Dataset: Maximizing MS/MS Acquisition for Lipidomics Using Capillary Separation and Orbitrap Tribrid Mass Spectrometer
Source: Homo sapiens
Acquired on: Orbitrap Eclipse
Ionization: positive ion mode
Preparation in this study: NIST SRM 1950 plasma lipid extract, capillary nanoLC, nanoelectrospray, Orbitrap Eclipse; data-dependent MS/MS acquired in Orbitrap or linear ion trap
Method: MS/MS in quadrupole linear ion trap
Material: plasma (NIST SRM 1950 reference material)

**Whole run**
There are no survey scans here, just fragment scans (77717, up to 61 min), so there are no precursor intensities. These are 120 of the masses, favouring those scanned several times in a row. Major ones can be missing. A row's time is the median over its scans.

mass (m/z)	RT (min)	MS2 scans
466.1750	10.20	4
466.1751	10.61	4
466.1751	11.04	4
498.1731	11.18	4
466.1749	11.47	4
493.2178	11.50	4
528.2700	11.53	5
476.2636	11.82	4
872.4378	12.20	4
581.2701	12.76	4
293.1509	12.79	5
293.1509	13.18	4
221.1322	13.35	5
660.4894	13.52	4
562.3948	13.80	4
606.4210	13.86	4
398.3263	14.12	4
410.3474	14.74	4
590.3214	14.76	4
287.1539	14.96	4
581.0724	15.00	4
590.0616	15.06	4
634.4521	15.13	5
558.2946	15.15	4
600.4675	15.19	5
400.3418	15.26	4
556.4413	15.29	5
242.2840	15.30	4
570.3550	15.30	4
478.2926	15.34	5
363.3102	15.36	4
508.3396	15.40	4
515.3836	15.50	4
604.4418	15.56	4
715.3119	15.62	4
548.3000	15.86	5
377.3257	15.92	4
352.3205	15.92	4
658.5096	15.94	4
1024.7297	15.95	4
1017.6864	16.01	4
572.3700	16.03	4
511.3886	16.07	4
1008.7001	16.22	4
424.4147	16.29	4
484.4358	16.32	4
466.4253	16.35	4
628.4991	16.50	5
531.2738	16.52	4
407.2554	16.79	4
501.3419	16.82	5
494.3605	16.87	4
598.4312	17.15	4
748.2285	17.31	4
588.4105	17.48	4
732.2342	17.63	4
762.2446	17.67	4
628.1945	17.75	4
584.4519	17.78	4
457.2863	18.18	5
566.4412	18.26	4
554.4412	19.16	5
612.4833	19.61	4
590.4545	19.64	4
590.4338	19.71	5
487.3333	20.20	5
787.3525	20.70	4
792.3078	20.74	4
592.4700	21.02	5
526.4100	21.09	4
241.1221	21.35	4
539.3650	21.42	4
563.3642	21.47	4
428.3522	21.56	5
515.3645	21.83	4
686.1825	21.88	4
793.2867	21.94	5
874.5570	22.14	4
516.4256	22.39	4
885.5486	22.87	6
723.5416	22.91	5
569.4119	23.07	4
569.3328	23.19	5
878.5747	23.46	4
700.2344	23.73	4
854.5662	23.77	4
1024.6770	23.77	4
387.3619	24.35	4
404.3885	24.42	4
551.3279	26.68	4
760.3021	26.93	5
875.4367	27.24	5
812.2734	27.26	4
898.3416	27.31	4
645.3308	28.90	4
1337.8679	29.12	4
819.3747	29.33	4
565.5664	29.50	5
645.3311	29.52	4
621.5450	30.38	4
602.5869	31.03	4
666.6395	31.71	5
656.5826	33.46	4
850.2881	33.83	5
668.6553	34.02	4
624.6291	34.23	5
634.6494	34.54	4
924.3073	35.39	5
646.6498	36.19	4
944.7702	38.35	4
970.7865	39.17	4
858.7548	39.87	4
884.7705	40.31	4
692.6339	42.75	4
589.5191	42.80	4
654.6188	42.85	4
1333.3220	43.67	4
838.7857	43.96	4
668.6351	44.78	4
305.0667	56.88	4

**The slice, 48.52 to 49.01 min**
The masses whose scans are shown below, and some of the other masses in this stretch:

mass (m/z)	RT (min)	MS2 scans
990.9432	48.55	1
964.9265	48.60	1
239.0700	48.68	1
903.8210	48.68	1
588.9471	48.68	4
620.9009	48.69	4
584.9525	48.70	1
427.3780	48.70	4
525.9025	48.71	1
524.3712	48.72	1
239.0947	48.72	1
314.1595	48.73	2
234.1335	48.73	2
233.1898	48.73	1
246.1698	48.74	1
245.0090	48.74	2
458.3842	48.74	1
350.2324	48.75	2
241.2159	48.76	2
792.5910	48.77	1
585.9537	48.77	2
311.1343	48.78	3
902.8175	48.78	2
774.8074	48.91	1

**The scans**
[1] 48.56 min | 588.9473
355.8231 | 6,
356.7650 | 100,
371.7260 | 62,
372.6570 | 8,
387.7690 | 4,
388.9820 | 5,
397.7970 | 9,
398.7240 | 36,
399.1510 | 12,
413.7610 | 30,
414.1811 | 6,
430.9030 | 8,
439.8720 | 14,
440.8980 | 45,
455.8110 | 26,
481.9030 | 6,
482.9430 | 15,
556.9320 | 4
Likely inorganic or metal-containing ion.

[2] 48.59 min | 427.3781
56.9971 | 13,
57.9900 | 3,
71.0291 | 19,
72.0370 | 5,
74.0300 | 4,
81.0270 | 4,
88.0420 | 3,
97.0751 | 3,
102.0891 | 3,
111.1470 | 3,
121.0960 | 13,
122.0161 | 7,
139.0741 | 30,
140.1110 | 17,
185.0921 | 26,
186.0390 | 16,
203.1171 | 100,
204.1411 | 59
Ion formula C26H51O4+; adduct and structure open. This scan alone may not settle the call. Some main peaks are unassigned, so the spectrum may be mixed.

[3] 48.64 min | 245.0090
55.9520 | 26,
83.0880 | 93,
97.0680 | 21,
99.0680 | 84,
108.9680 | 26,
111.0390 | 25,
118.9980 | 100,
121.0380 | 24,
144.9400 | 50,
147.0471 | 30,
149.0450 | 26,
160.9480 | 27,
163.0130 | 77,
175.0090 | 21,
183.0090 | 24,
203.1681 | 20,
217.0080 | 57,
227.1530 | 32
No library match. No confident formula.

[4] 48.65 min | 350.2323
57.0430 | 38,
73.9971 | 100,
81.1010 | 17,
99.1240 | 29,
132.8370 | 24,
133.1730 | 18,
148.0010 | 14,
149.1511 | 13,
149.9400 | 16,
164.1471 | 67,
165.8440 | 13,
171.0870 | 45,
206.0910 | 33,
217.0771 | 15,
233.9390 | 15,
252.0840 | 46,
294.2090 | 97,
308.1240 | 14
Ion formula probably C20H32NO4+. Some main peaks are unassigned, so the spectrum may be mixed.

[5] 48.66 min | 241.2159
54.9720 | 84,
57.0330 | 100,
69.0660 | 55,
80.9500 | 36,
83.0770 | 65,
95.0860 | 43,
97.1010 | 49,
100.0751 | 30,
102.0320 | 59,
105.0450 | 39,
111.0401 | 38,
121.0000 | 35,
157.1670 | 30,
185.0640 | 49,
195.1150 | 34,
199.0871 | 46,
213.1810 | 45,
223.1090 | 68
Ion formula probably C15H29O2+. Some main peaks are unassigned, so the spectrum may be mixed.

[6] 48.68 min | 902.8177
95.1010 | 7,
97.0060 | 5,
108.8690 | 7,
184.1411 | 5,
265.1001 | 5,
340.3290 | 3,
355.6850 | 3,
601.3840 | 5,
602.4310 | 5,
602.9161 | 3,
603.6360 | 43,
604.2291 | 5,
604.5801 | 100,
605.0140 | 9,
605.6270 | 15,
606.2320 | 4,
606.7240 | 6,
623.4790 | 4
Ion formula C57H108NO6+; adduct and structure open.

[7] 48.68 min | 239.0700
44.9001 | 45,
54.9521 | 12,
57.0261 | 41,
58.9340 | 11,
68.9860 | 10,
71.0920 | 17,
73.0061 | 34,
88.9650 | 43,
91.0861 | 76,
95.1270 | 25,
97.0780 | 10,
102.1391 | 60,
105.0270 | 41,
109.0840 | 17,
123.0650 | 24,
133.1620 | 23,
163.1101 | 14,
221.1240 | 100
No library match. No confident formula.

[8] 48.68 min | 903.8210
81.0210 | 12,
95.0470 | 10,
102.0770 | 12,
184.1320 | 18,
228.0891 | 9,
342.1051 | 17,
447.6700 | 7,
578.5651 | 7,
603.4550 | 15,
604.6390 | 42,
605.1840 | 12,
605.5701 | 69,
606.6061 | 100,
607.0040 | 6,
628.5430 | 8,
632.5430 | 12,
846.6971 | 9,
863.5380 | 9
Ion formula C57H108NO6+; adduct and structure open. The selected precursor is its M+1 isotope peak.

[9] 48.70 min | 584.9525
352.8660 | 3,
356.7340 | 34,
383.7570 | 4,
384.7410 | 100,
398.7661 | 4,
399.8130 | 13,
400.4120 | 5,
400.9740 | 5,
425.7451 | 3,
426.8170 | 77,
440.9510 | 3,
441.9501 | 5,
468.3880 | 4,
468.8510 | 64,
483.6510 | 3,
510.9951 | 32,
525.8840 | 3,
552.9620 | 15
Likely inorganic or metal-containing ion.

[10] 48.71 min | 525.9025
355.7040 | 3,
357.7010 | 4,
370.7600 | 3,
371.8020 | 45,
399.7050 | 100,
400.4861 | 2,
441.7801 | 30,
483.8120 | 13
Likely inorganic or metal-containing ion.

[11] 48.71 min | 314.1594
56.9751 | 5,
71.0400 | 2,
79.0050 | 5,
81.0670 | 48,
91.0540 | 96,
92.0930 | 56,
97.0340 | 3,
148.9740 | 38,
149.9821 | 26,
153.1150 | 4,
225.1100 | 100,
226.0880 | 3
Ion formula probably C15H24NO6+.

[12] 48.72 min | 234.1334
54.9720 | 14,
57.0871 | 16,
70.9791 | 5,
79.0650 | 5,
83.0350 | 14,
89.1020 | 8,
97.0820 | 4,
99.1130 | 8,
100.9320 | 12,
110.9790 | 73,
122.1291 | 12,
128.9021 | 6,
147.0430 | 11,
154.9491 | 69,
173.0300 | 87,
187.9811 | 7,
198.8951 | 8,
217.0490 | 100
Ion formula probably C10H20NO5+. Some main peaks are unassigned, so the spectrum may be mixed.

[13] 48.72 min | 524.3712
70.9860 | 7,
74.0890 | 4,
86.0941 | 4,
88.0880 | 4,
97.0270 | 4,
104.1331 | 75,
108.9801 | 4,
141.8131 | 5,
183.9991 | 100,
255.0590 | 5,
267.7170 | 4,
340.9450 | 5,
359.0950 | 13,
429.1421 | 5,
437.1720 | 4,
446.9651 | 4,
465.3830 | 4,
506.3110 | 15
Ion formula probably C26H55NO7P+.

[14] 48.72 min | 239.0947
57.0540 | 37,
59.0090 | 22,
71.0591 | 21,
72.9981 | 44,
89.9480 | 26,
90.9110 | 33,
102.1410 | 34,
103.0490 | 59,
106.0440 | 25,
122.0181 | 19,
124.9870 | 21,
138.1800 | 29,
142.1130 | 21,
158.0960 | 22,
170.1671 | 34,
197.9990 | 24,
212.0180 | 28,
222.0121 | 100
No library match. No confident formula.

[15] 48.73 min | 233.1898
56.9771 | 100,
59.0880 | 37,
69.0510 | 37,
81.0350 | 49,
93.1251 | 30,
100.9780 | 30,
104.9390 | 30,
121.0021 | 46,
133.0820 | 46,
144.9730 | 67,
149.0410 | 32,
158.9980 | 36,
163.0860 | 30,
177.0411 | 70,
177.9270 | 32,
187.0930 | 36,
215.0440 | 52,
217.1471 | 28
Ion formula probably C16H25O+. Some main peaks are unassigned, so the spectrum may be mixed.

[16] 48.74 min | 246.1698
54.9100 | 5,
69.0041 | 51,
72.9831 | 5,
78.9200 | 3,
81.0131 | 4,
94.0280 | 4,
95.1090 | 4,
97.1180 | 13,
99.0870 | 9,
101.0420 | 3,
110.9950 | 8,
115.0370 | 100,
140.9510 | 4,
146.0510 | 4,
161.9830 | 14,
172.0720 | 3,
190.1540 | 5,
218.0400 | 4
Ion formula probably C12H24NO4+. Some main peaks are unassigned, so the spectrum may be mixed.

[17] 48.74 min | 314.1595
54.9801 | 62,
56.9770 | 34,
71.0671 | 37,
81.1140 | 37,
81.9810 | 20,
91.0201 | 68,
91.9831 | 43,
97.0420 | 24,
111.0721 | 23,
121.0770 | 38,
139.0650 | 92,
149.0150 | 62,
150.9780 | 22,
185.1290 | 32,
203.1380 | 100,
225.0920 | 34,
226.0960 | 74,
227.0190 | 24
Ion formula probably C15H24NO6+. This scan alone may not settle the call. Some main peaks are unassigned, so the spectrum may be mixed.

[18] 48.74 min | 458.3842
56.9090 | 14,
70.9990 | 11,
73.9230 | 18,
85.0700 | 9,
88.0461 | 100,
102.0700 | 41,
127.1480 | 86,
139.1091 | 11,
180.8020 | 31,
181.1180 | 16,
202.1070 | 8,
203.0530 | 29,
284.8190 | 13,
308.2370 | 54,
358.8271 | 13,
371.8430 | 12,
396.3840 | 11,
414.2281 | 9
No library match. No confident formula.

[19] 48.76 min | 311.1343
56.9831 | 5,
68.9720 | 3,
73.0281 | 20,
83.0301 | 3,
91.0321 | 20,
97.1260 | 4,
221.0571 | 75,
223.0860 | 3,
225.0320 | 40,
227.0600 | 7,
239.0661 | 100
Likely siloxane background ion. This scan alone may not settle the call.

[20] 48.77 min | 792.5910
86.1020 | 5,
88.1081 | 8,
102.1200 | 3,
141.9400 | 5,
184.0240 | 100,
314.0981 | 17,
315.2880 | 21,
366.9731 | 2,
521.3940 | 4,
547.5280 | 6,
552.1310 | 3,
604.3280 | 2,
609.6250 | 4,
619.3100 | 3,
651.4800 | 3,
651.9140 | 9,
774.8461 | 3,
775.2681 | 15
Ion formula probably C46H83NO7P+.

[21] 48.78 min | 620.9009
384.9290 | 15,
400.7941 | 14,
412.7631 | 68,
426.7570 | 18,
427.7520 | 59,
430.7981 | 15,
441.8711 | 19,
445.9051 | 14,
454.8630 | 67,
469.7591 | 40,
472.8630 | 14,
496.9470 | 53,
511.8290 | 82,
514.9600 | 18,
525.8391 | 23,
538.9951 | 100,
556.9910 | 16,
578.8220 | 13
Likely inorganic or metal-containing ion.

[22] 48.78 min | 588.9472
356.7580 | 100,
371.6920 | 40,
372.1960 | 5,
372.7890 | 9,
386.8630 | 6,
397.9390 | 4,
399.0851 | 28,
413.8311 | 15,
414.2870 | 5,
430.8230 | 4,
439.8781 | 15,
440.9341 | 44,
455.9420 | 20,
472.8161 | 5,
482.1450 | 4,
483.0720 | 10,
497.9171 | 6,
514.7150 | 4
Likely inorganic or metal-containing ion.

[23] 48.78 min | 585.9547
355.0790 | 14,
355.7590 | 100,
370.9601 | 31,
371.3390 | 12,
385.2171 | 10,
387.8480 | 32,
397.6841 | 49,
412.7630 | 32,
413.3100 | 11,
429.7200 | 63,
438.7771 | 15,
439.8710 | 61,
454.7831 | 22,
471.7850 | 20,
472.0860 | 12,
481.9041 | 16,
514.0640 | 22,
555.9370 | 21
Likely inorganic or metal-containing ion.

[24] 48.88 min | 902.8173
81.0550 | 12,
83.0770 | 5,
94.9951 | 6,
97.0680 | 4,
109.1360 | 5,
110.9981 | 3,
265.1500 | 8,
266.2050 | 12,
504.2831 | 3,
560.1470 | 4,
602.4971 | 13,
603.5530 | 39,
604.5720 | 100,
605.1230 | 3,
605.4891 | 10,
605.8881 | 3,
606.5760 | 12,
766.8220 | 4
Ion formula probably C57H108NO6+.

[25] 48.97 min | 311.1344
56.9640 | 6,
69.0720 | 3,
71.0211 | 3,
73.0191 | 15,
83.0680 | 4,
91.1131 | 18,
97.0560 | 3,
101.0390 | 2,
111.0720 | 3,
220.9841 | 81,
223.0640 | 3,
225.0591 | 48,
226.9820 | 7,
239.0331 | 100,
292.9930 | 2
Likely siloxane background ion. This scan alone may not settle the call.

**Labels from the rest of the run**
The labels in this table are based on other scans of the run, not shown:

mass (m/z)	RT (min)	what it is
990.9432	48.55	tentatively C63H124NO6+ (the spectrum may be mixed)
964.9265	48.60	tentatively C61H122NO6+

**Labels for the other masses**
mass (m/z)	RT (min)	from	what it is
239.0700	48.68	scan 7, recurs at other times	unassigned (perhaps background, or a peak's tail)
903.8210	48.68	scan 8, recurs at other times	perhaps an isotope peak of C57H108NO6+ (perhaps background, or a peak's tail)
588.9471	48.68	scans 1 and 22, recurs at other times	probably an inorganic or metal-containing ion (perhaps background, or a peak's tail)
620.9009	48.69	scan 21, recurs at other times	probably an inorganic or metal-containing ion (perhaps background, or a peak's tail)
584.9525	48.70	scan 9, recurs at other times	probably an inorganic or metal-containing ion (perhaps background, or a peak's tail)
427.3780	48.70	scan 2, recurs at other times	probably C26H51O4+ (the spectrum may be mixed) (perhaps background, or a peak's tail)
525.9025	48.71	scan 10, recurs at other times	probably an inorganic or metal-containing ion (perhaps background, or a peak's tail)
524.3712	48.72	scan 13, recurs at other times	tentatively C26H55NO7P+ (perhaps background, or a peak's tail)
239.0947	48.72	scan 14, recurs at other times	unassigned (perhaps background, or a peak's tail)
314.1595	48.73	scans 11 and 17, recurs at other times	tentatively C15H24NO6+ (perhaps background, or a peak's tail)
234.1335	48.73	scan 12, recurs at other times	tentatively C10H20NO5+ (the spectrum may be mixed) (perhaps background, or a peak's tail)
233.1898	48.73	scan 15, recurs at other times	tentatively C16H25O+ (the spectrum may be mixed) (perhaps background, or a peak's tail)
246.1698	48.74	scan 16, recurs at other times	tentatively C12H24NO4+ (the spectrum may be mixed) (perhaps background, or a peak's tail)
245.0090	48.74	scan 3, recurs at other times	unassigned (perhaps background, or a peak's tail)
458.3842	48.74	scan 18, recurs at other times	unassigned (perhaps background, or a peak's tail)
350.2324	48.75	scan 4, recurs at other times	tentatively C20H32NO4+ (the spectrum may be mixed) (perhaps background, or a peak's tail)
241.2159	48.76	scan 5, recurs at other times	tentatively C15H29O2+ (the spectrum may be mixed) (perhaps background, or a peak's tail)
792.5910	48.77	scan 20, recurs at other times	tentatively C46H83NO7P+ (perhaps background, or a peak's tail)
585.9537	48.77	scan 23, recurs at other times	probably an inorganic or metal-containing ion (perhaps background, or a peak's tail)
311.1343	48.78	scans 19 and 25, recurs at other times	probably a siloxane background ion (perhaps background, or a peak's tail)
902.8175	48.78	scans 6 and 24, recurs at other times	probably C57H108NO6+ (perhaps background, or a peak's tail)
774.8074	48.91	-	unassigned